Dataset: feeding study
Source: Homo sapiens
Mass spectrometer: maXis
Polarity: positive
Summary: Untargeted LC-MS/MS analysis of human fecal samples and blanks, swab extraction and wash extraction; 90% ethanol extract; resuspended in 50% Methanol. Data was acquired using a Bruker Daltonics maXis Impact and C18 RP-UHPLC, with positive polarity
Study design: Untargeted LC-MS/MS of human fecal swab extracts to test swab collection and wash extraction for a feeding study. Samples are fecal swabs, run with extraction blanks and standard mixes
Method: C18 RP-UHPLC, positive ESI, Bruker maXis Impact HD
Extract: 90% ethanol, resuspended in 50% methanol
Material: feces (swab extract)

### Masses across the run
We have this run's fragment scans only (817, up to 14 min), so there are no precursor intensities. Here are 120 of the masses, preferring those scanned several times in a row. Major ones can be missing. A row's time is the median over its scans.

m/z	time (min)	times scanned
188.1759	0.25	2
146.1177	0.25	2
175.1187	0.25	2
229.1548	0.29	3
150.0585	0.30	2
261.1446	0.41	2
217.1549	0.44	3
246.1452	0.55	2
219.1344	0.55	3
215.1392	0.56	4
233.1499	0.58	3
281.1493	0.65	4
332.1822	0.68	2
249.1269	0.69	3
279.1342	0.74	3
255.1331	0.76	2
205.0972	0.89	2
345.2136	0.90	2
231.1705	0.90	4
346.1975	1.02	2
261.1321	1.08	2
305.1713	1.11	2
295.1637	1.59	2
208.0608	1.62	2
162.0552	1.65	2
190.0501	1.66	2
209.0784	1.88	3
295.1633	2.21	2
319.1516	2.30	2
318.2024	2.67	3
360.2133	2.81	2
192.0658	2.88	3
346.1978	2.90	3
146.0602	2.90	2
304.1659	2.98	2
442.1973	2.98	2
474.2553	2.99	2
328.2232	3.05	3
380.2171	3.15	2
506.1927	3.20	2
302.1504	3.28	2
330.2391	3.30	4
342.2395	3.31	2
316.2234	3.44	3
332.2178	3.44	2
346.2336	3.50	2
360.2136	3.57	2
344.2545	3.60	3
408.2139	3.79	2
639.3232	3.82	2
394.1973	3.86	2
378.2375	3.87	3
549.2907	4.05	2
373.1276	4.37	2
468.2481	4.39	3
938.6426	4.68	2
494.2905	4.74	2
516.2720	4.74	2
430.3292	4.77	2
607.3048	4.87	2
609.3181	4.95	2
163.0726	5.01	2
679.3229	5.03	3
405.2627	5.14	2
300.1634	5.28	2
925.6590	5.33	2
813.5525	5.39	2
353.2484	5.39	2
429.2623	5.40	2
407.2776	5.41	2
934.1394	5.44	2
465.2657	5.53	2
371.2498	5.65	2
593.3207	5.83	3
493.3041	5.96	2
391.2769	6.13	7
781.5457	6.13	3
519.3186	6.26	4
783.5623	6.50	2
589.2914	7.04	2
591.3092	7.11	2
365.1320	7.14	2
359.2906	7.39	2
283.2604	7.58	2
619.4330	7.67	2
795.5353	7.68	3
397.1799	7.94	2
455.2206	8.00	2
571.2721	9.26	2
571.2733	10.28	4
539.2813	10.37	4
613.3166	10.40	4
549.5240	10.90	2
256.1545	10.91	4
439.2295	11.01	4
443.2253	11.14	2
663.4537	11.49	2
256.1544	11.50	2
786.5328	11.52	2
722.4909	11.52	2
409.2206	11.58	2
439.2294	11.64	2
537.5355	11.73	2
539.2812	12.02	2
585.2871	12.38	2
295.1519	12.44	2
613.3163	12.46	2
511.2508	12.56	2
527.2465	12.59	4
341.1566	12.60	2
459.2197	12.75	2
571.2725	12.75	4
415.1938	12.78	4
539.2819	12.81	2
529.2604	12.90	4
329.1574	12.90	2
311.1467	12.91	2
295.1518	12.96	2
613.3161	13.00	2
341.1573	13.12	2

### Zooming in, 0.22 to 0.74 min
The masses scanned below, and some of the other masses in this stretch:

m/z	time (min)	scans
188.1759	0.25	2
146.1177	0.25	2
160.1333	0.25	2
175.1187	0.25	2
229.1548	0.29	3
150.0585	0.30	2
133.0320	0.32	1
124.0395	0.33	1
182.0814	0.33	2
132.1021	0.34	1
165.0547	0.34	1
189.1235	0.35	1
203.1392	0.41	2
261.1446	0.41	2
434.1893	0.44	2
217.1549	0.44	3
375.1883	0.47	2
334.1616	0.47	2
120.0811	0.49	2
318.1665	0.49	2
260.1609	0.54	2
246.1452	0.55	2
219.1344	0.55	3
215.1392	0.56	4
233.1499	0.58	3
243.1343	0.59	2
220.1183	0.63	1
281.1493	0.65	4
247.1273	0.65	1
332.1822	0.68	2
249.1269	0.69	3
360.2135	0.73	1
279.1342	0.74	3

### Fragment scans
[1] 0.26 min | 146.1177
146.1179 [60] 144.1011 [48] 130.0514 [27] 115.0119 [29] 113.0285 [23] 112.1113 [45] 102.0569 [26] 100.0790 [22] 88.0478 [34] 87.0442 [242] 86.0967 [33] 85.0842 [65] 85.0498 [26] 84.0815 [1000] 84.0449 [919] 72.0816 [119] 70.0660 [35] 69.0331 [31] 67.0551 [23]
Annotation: Composition C7H16NO2+; not identified further. Estimated probability 0.99.
Annotated peaks:
m/z 72.0816 C4H10N+
m/z 84.0449 C4H6NO+
m/z 84.0815 C5H10N+
m/z 87.0442 C4H7O2+
m/z 146.1179 C7H16NO2+ precursor

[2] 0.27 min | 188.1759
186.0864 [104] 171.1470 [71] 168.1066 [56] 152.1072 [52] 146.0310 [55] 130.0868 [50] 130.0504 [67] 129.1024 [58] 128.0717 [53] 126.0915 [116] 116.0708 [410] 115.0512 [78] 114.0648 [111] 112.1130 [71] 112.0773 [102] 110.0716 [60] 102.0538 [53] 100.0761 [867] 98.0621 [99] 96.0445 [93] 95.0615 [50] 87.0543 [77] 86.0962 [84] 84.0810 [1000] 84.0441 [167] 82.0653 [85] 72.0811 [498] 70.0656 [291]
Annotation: Ion C9H22N3O+, likely [M+H]+ of C9H21N3O; structure open. Estimated probability 0.95.
Structure candidates for C9H21N3O [M+H]+, most likely first:
21% N1-Acetylspermidine, CC(=O)NCCCNCCCCN
3% N8-Acetylspermidine, CC(=O)NCCCCNCCCN
76% other
Annotated peaks:
m/z 70.0656 C4H8N+
m/z 72.0811 C4H10N+
m/z 82.0653 C5H8N+
m/z 84.0441 C4H6NO+
m/z 84.0810 C5H10N+
m/z 86.0962 C5H12N+
m/z 95.0615 C5H7N2+
m/z 96.0445 C5H6NO+
m/z 100.0761 C5H10NO+
m/z 112.1130 C7H14N+
m/z 129.1024 C6H13N2O+

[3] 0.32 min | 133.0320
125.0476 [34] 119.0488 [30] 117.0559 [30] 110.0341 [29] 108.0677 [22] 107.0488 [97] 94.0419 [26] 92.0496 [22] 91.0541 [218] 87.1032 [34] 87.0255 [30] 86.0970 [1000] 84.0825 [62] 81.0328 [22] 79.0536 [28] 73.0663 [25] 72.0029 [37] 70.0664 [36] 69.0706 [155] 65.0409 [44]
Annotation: Small ions: 69.0706 C5H9+. No formula scored well. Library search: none.

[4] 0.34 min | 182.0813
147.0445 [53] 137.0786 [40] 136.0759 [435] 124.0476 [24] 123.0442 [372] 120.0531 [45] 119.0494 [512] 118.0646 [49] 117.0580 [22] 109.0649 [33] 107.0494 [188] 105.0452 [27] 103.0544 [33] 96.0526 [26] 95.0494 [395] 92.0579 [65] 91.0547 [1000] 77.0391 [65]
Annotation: [M+H]+, C9H11NO3, NC(Cc1ccc(O)cc1)C(=O)O, Tyrosine [level 2]. Class: Organic acids and derivatives / Carboxylic acids and derivatives.
Annotated peaks:
m/z 77.0391 C6H5+ phenyl
m/z 91.0547 C7H7+ benzyl/tropylium
m/z 95.0494 C6H7O+ (piece *c1ccc(O)cc1)
m/z 103.0544 C8H7+
m/z 107.0494 C7H7O+ hydroxybenzyl
m/z 109.0649 C7H9O+ (piece *Cc1ccc(O)cc1)
m/z 118.0646 C8H8N+
m/z 119.0494 C8H7O+
m/z 136.0759 C8H10NO+ tyrosine immonium
m/z 147.0445 C9H7O2+

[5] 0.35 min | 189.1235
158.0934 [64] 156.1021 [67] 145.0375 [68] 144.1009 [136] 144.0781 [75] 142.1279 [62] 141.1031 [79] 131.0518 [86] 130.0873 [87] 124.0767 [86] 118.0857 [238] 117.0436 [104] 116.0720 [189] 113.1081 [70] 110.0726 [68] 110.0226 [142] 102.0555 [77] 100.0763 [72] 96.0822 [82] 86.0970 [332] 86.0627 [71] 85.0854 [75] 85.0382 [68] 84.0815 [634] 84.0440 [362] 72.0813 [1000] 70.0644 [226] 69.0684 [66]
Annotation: Ion C8H17N2O3+, likely [M+H]+ of C8H16N2O3; structure open. Estimated probability 0.82. Likely class: Carboxylic acids and derivatives.
Structure candidates for C8H16N2O3 [M+H]+, most likely first:
15% Ala-Val, CC(N)C(=O)NC(C(=O)O)C(C)C
85% other
Annotated peaks:
m/z 70.0644 C4H8N+
m/z 72.0813 C4H10N+
m/z 84.0440 C4H6NO+
m/z 84.0815 C5H10N+
m/z 86.0970 C5H12N+
m/z 100.0763 C5H10NO+
m/z 102.0555 C4H8NO2+
m/z 113.1081 C6H13N2+
m/z 118.0857 C5H12NO2+
m/z 124.0767 C7H10NO+
m/z 130.0873 C6H12NO2+
m/z 141.1031 C7H13N2O+

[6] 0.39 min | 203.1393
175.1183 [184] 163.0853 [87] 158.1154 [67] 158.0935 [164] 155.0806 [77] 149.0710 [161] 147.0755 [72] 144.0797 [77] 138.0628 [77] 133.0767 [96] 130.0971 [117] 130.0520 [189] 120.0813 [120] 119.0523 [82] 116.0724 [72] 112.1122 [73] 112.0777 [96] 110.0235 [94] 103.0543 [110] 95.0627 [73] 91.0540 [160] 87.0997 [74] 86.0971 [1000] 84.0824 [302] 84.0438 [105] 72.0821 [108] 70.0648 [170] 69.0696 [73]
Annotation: Composition C9H19N2O3+; not identified further. Estimated probability 0.97. Likely class: Carboxylic acids and derivatives.
Annotated peaks:
m/z 69.0696 C5H9+
m/z 70.0648 C4H8N+
m/z 84.0438 C4H6NO+
m/z 86.0971 C5H12N+
m/z 91.0540 C7H7+
m/z 103.0543 C8H7+
m/z 110.0235 C5H4NO2+
m/z 112.1122 C7H14N+
m/z 120.0813 C8H10N+
m/z 133.0767 C8H9N2+

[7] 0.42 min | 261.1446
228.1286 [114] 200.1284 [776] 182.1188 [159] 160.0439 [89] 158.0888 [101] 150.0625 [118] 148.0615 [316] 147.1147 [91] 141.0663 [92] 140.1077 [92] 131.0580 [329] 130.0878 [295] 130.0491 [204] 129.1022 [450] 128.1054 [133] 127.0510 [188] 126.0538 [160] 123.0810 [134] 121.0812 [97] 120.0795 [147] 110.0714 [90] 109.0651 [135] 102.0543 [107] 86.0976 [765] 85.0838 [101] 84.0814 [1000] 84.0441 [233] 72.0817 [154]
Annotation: Composition C11H21N2O5+; not identified further. Estimated probability 0.92.
Annotated peaks:
m/z 72.0817 C4H10N+
m/z 84.0441 C4H6NO+
m/z 84.0814 C5H10N+
m/z 102.0543 C4H8NO2+
m/z 109.0651 C7H9O+
m/z 127.0510 C5H7N2O2+
m/z 129.1022 C6H13N2O+
m/z 130.0491 C5H8NO3+
m/z 140.1077 C8H14NO+
m/z 141.0663 C6H9N2O2+
m/z 148.0615 C5H10NO4+
m/z 200.1284 C10H18NO3+

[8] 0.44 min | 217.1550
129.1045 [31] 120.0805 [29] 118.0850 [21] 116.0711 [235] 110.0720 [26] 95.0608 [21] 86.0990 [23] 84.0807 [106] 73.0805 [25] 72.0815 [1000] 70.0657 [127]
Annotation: Ion C10H21N2O3+, likely [M+H]+ of C10H20N2O3; structure open. Estimated probability 0.96. Likely class: Carboxylic acids and derivatives.
Structure candidates for C10H20N2O3 [M+H]+, most likely first:
16% Valylvaline, CC(C)C(N)C(=O)NC(C(=O)O)C(C)C
84% other
Annotated peaks:
m/z 70.0657 C4H8N+
m/z 72.0815 C4H10N+
m/z 84.0807 C5H10N+
m/z 116.0711 C5H10NO2+

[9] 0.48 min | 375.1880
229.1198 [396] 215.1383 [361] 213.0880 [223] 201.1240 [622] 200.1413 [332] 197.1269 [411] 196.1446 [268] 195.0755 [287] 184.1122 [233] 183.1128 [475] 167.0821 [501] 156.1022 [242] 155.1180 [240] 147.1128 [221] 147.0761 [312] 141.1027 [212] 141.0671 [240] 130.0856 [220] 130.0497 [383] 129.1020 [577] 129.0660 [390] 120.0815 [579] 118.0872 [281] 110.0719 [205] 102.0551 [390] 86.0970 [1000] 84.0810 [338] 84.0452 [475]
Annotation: Ion C15H27N4O7+, likely [M+H]+ of C15H26N4O7; structure open. Estimated probability 0.85.
Annotated peaks:
m/z 84.0452 C4H6NO+
m/z 84.0810 C5H10N+
m/z 86.0970 C5H12N+
m/z 102.0551 C4H8NO2+
m/z 110.0719 C5H8N3+
m/z 118.0872 C5H12NO2+
m/z 120.0815 C8H10N+
m/z 129.0660 C5H9N2O2+
m/z 129.1020 C6H13N2O+
m/z 130.0497 C5H8NO3+
m/z 130.0856 C6H12NO2+
m/z 141.1027 C7H13N2O+
m/z 147.0761 C5H11N2O3+
m/z 147.1128 C6H15N2O2+
m/z 155.1180 C8H15N2O+
m/z 156.1022 C8H14NO2+
m/z 167.0821 C8H11N2O2+
m/z 183.1128 C9H15N2O2+
m/z 184.1122 C13H14N+
m/z 195.0755 C9H11N2O3+
m/z 196.1446 C10H18N3O+
m/z 201.1240 C9H17N2O3+
m/z 213.0880 C9H13N2O4+
m/z 215.1383 C10H19N2O3+

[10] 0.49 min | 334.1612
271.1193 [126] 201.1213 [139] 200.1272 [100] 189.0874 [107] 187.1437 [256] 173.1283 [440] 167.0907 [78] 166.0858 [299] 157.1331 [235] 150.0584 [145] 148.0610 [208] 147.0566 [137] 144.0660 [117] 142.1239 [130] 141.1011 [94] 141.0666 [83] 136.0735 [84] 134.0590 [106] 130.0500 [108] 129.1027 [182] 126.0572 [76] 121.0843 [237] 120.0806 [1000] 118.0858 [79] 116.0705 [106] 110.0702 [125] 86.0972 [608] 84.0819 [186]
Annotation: Small ions: 144.0660 C6H10NO3+, 130.0500 C5H8NO3+, 129.1027 C6H13N2O+, 120.0806 C8H10N+, 118.0858 C5H12NO2+, 116.0705 C5H10NO2+, 86.0972 C5H12N+. Often a marker: 120.0806 (phenylalanine immonium), 86.0972 (leucine or isoleucine immonium); isomers are possible. Ranked ion formulas (unconfirmed): C13H24N3O7+, score 0.19. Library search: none.

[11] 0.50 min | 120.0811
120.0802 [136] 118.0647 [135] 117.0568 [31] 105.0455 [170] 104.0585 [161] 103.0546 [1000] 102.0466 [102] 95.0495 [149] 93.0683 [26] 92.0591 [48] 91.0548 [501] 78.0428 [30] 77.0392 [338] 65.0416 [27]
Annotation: Composition C8H10N+; not identified further. Estimated probability 1.00.
Annotated peaks:
m/z 77.0392 C6H5+
m/z 91.0548 C7H7+
m/z 102.0466 C8H6+•
m/z 103.0546 C8H7+
m/z 120.0802 C8H10N+ precursor

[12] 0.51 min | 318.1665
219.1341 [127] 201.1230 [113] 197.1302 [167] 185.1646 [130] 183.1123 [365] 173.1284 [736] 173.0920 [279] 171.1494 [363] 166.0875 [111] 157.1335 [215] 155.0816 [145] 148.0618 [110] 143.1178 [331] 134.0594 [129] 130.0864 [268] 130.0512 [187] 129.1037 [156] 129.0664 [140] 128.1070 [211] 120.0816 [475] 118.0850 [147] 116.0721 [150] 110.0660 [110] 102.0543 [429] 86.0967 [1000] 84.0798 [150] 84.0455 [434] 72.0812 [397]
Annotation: Ion C13H24N3O6+, likely [M+H]+ of C13H23N3O6; structure open. Estimated probability 0.98.
Annotated peaks:
m/z 72.0812 C4H10N+
m/z 86.0967 C5H12N+
m/z 102.0543 C4H8NO2+
m/z 120.0816 C8H10N+
m/z 128.1070 C7H14NO+
m/z 129.0664 C5H9N2O2+
m/z 130.0864 C6H12NO2+
m/z 134.0594 C8H8NO+
m/z 143.1178 C7H15N2O+
m/z 155.0816 C7H11N2O2+
m/z 157.1335 C8H17N2O+
m/z 171.1494 C9H19N2O+
m/z 173.0920 C7H13N2O3+
m/z 173.1284 C8H17N2O2+
m/z 183.1123 C9H15N2O2+
m/z 185.1646 C10H21N2O+
m/z 201.1230 C9H17N2O3+
m/z 219.1341 C9H19N2O4+

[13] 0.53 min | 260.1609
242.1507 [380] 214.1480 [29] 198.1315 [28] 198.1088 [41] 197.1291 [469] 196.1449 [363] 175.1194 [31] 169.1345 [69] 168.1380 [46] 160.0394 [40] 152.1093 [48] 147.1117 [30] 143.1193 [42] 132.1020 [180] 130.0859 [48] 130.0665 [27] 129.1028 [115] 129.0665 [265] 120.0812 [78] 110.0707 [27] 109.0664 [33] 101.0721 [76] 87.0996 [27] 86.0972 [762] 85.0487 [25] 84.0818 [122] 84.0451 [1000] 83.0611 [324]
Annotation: Ion C11H22N3O4+, likely [M+H]+ of C11H21N3O4; structure open. Estimated probability 0.96. Likely class: Carboxylic acids and derivatives.
Structure candidates for C11H21N3O4 [M+H]+, most likely first:
10% Gln-Ile, CCC(C)C(NC(=O)C(N)CCC(N)=O)C(=O)O
6% Gln-Leu, CC(C)CC(NC(=O)C(N)CCC(N)=O)C(=O)O
84% other
Annotated peaks:
m/z 83.0611 C4H7N2+
m/z 84.0451 C4H6NO+
m/z 84.0818 C5H10N+
m/z 86.0972 C5H12N+
m/z 120.0812 C8H10N+
m/z 129.0665 C5H9N2O2+
m/z 129.1028 C6H13N2O+
m/z 130.0859 C6H12NO2+
m/z 132.1020 C6H14NO2+
m/z 168.1380 C10H18NO+
m/z 169.1345 C9H17N2O+
m/z 196.1449 C10H18N3O+
m/z 197.1291 C10H17N2O2+
m/z 242.1507 C11H20N3O3+

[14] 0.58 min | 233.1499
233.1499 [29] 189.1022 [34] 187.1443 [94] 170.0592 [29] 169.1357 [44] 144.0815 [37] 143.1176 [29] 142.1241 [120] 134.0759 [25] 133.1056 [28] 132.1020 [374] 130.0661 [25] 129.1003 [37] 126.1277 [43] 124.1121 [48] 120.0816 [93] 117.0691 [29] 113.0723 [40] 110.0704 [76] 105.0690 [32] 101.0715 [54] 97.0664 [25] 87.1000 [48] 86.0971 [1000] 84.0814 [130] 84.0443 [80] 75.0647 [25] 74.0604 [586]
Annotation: Ion C10H21N2O4+, likely [M+H]+ of C10H20N2O4; structure open. Estimated probability 0.98.
Structure candidates for C10H20N2O4 [M+H]+, most likely first:
18% Thr-Ile, CCC(C)C(NC(=O)C(N)C(C)O)C(=O)O
6% Threonylleucine, CC(C)CC(NC(=O)C(N)C(C)O)C(=O)O
76% other
Annotated peaks:
m/z 74.0604 C3H8NO+
m/z 84.0443 C4H6NO+
m/z 84.0814 C5H10N+
m/z 86.0971 C5H12N+
m/z 101.0715 C4H9N2O+
m/z 120.0816 C8H10N+
m/z 124.1121 C8H14N+
m/z 126.1277 C8H16N+
m/z 132.1020 C6H14NO2+
m/z 187.1443 C9H19N2O2+
m/z 233.1499 C10H21N2O4+ precursor

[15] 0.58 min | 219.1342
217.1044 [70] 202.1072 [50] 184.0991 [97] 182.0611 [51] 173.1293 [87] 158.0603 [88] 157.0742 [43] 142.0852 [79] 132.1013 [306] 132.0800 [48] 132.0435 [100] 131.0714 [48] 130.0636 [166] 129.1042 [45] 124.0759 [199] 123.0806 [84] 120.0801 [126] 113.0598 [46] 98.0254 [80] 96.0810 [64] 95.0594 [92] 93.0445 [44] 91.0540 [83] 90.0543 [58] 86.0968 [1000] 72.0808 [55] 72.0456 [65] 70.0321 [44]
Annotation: Ion C9H19N2O4+, likely [M+H]+ of C9H18N2O4; structure open. Estimated probability 0.95. Likely class: Carboxylic acids and derivatives.
Annotated peaks:
m/z 72.0808 C4H10N+
m/z 86.0968 C5H12N+
m/z 90.0543 C3H8NO2+
m/z 91.0540 C7H7+
m/z 93.0445 C5H5N2+
m/z 96.0810 C6H10N+
m/z 113.0598 C6H9O2+
m/z 120.0801 C8H10N+
m/z 124.0759 C7H10NO+
m/z 131.0714 C6H11O3+
m/z 132.1013 C6H14NO2+
m/z 173.1293 C8H17N2O2+
m/z 202.1072 C9H16NO4+

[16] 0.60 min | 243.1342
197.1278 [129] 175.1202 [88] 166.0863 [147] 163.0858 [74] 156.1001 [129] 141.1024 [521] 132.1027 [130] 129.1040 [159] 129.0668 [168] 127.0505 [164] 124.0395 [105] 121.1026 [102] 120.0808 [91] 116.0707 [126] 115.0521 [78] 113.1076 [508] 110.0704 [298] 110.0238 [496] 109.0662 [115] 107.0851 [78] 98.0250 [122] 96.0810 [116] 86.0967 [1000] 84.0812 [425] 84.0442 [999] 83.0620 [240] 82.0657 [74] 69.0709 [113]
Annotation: Comes out with scan 13, and together they fit one molecule, C11H21N3O4, as [M+H]+ there and [M+H-NH3]+ here. So this ion is probably C11H19N2O4+.
Annotated peaks:
m/z 69.0709 C5H9+
m/z 82.0657 C5H8N+
m/z 84.0442 C4H6NO+
m/z 84.0812 C5H10N+
m/z 86.0967 C5H12N+
m/z 96.0810 C6H10N+
m/z 107.0851 C8H11+
m/z 110.0238 C5H4NO2+
m/z 113.1076 C6H13N2+
m/z 116.0707 C5H10NO2+
m/z 120.0808 C8H10N+
m/z 124.0395 C6H6NO2+
m/z 127.0505 C5H7N2O2+
m/z 129.0668 C5H9N2O2+
m/z 132.1027 C6H14NO2+
m/z 141.1024 C7H13N2O+
m/z 163.0858 C9H11N2O+
m/z 166.0863 C9H12NO2+
m/z 197.1278 C10H17N2O2+

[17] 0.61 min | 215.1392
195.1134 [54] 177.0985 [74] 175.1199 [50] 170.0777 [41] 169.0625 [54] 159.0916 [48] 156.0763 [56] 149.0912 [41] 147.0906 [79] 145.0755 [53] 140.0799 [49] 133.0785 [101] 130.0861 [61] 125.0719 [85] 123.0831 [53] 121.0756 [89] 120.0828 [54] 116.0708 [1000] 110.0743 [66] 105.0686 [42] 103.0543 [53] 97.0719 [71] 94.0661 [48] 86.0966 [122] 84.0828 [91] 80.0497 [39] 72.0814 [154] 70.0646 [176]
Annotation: Ion C10H19N2O3+, likely [M+H]+ of C10H18N2O3; structure open. Estimated probability 0.79. Likely class: Carboxylic acids and derivatives.
Structure candidates for C10H18N2O3 [M+H]+, most likely first:
11% Valylproline, CC(C)C(N)C(=O)N1CCCC1C(=O)O
89% other
Annotated peaks:
m/z 70.0646 C4H8N+
m/z 72.0814 C4H10N+
m/z 86.0966 C5H12N+
m/z 94.0661 C6H8N+
m/z 103.0543 C8H7+
m/z 116.0708 C5H10NO2+
m/z 121.0756 C7H9N2+
m/z 125.0719 C6H9N2O+
m/z 130.0861 C6H12NO2+
m/z 145.0755 C9H9N2+
m/z 149.0912 C5H13N2O3+

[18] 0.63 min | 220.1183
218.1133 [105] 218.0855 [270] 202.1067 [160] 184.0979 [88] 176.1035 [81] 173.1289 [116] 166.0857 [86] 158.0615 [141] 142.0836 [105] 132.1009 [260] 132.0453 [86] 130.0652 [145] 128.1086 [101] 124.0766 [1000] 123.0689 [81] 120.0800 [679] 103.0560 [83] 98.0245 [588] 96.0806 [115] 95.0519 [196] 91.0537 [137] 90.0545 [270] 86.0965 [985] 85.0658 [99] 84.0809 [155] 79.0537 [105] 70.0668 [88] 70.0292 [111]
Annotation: Tentatively pantothenic acid, CC(C)(CO)C(O)C(=O)NCCC(=O)O (C9H17NO5, [M+H]+). Estimated probability 0.61.
Structure candidates for C9H17NO5 [M+H]+, most likely first:
61% pantothenic acid, CC(C)(CO)C(O)C(=O)NCCC(=O)O
8% 3-[(3,5-dihydroxy-3-methylpentanoyl)amino]propanoic acid, CC(O)(CCO)CC(=O)NCCC(=O)O
4% 3-[(2,4-dihydroxy-4-methylpentanoyl)amino]propanoic acid, CC(C)(O)CC(O)C(=O)NCCC(=O)O
4% 3-[(2,5-dihydroxy-4-methylpentanoyl)amino]propanoic acid, CC(CO)CC(O)C(=O)NCCC(=O)O
23% other
Annotated peaks:
m/z 70.0292 C3H4NO+
m/z 79.0537 C6H7+
m/z 84.0809 C5H10N+
m/z 85.0658 C5H9O+
m/z 86.0965 C5H12N+
m/z 90.0545 C3H8NO2+
m/z 91.0537 C7H7+
m/z 96.0806 C6H10N+
m/z 98.0245 C4H4NO2+
m/z 120.0800 C8H10N+
m/z 124.0766 C7H10NO+
m/z 130.0652 C9H8N+
m/z 132.0453 C8H6NO+
m/z 166.0857 C9H12NO2+
m/z 184.0979 C9H14NO3+
m/z 202.1067 C9H16NO4+

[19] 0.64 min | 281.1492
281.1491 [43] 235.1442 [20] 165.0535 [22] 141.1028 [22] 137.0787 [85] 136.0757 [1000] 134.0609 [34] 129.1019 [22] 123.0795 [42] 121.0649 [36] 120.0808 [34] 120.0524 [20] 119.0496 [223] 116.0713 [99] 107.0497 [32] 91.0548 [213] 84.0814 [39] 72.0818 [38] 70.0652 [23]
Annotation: Formula C14H20N2O4, ion [M+H]+. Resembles Tyrosyl-Valine (CC(C)C(NC(=O)C(N)Cc1ccc(O)cc1)C(=O)O) but not peak for peak; possibly an isomer. (Organic acids and derivatives > Carboxylic acids and derivatives).
Annotated peaks:
m/z 70.0652 C4H8N+
m/z 72.0818 C4H10N+
m/z 91.0548 C7H7+
m/z 116.0713 C5H10NO2+
m/z 119.0496 C8H7O+
m/z 121.0649 C8H9O+
m/z 136.0757 C8H10NO+
m/z 235.1442 C13H19N2O2+
m/z 281.1491 C14H21N2O4+ precursor

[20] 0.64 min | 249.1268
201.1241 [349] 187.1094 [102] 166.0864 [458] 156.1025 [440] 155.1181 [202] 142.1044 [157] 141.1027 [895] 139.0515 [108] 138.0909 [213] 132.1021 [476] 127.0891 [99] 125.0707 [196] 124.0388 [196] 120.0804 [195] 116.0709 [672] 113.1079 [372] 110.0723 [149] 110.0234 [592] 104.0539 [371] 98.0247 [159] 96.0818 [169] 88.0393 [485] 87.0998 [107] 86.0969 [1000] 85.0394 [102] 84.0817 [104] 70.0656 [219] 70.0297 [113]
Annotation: Tentative composition C10H21N2O3S+. Estimated probability 0.60. Likely class: Carboxylic acids and derivatives.
Annotated peaks:
m/z 70.0297 C3H4NO+
m/z 70.0656 C4H8N+
m/z 84.0817 C5H10N+
m/z 85.0394 C3H5N2O+
m/z 86.0969 C5H12N+
m/z 88.0393 C3H6NO2+
m/z 96.0818 C6H10N+
m/z 98.0247 C4H4NO2+
m/z 104.0539 C4H10NS+
m/z 110.0234 C5H4NO2+
m/z 113.1079 C6H13N2+
m/z 116.0709 C5H10NO2+
m/z 120.0804 C8H10N+
m/z 124.0388 C6H6NO2+
m/z 125.0707 C6H9N2O+
m/z 132.1021 C6H14NO2+
m/z 138.0909 C8H12NO+
m/z 141.1027 C7H13N2O+
m/z 155.1181 C8H15N2O+
m/z 156.1025 C8H14NO2+
m/z 166.0864 C9H12NO2+
m/z 201.1241 C9H17N2O3+

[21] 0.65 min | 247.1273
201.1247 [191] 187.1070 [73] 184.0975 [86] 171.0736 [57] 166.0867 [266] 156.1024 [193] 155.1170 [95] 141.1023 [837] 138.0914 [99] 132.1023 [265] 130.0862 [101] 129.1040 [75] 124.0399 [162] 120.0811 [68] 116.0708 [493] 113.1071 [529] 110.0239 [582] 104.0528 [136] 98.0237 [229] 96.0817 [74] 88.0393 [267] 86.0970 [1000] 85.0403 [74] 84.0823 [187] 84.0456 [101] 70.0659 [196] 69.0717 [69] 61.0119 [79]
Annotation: [M+H]+ of C10H18N2O5; a weak lead is aspartylleucine, CC(C)CC(NC(=O)C(N)CC(=O)O)C(=O)O or something close to it. Estimated probability 0.61.
Annotated peaks:
m/z 70.0659 C4H8N+
m/z 85.0403 C3H5N2O+
m/z 86.0970 C5H12N+
m/z 88.0393 C3H6NO2+
m/z 96.0817 C6H10N+
m/z 98.0237 C4H4NO2+
m/z 110.0239 C5H4NO2+
m/z 113.1071 C6H13N2+
m/z 116.0708 C5H10NO2+
m/z 120.0811 C8H10N+
m/z 124.0399 C6H6NO2+
m/z 130.0862 C6H12NO2+
m/z 132.1023 C6H14NO2+
m/z 138.0914 C8H12NO+
m/z 141.1023 C7H13N2O+
m/z 156.1024 C8H14NO2+
m/z 166.0867 C9H12NO2+
m/z 184.0975 C9H14NO3+
m/z 187.1070 C8H15N2O3+

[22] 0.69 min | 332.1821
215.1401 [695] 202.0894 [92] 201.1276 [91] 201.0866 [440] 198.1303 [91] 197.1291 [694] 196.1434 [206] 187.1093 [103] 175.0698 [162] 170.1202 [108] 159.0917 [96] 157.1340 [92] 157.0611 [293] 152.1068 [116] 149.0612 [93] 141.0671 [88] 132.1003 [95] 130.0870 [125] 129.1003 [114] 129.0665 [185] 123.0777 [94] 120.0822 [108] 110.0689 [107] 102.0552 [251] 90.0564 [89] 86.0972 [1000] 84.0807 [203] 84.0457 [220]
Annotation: Tentative composition C14H26N3O6+. Estimated probability 0.57.
Structure candidates for C14H25N3O6 [M+H]+, most likely first:
34% Ile-Glu-Ala, CCC(C)C(N)C(=O)NC(CCC(=O)O)C(=O)NC(C)C(=O)O
66% other
Annotated peaks:
m/z 84.0807 C5H10N+
m/z 86.0972 C5H12N+
m/z 102.0552 C4H8NO2+
m/z 129.0665 C5H9N2O2+
m/z 130.0870 C6H12NO2+
m/z 152.1068 C9H14NO+
m/z 157.0611 C6H9N2O3+
m/z 157.1340 C8H17N2O+
m/z 159.0917 C10H11N2+
m/z 197.1291 C10H17N2O2+
m/z 201.0866 C8H13N2O4+
m/z 215.1401 C10H19N2O3+

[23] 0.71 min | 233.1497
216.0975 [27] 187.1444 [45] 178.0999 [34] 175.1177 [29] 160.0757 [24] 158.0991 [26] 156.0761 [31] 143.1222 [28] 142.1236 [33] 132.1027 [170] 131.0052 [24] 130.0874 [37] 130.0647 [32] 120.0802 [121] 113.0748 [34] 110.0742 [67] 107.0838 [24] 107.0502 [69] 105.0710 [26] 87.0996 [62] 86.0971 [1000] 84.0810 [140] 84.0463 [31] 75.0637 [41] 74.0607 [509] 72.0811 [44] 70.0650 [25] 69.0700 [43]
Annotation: Ion C10H21N2O4+, likely [M+H]+ of C10H20N2O4; structure open. Estimated probability 0.97. Likely class: Carboxylic acids and derivatives.
Structure candidates for C10H20N2O4 [M+H]+, most likely first:
18% Thr-Ile, CCC(C)C(NC(=O)C(N)C(C)O)C(=O)O
6% Threonylleucine, CC(C)CC(NC(=O)C(N)C(C)O)C(=O)O
76% other
Annotated peaks:
m/z 69.0700 C5H9+
m/z 72.0811 C4H10N+
m/z 74.0607 C3H8NO+
m/z 84.0810 C5H10N+
m/z 86.0971 C5H12N+
m/z 107.0502 C7H7O+
m/z 120.0802 C8H10N+
m/z 132.1027 C6H14NO2+
m/z 187.1444 C9H19N2O2+

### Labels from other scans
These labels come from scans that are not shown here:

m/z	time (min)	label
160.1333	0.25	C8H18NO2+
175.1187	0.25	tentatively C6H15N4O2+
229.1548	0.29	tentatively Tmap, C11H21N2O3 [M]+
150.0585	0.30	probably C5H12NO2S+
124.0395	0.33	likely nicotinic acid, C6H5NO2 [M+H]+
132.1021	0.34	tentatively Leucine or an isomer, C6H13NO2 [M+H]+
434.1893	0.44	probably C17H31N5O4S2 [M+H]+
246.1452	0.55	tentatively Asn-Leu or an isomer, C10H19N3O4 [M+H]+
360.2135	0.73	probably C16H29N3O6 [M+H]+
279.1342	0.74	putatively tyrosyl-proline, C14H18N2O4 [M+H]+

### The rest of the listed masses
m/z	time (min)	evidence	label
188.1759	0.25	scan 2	probably C9H21N3O [M+H]+
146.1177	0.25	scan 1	C7H16NO2+
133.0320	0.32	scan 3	unknown
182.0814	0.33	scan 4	putatively Tyrosine, C9H11NO3 [M+H]+
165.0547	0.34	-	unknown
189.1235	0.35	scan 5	probably C8H16N2O3 [M+H]+
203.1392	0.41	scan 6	C9H19N2O3+
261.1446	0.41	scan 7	C11H21N2O5+
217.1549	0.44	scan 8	probably C10H20N2O3 [M+H]+
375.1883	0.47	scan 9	probably C15H26N4O7 [M+H]+
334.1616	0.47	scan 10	unknown
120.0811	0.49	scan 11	C8H10N+
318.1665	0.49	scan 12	probably C13H23N3O6 [M+H]+
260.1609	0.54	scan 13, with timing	probably [M+NH4]+ of the molecule that gives 243.1343 (C11H18N2O4)
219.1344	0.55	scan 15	probably C9H18N2O4 [M+H]+
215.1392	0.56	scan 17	probably C10H18N2O3 [M+H]+
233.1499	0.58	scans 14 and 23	probably C10H20N2O4 [M+H]+
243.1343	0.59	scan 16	probably C11H18N2O4 [M+H]+
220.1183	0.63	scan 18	tentatively pantothenic acid, C9H17NO5 [M+H]+
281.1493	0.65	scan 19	tentatively Tyrosyl-Valine or an isomer, C14H20N2O4 [M+H]+
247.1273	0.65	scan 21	tentatively aspartylleucine or an isomer, C10H18N2O5 [M+H]+
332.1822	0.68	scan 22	tentatively C14H26N3O6+
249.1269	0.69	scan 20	tentatively C10H21N2O3S+

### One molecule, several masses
- At 0.59 min, 2 masses probably come from one molecule, C11H18N2O4: 243.1343 [M+H]+ and 260.1609 [M+NH4]+.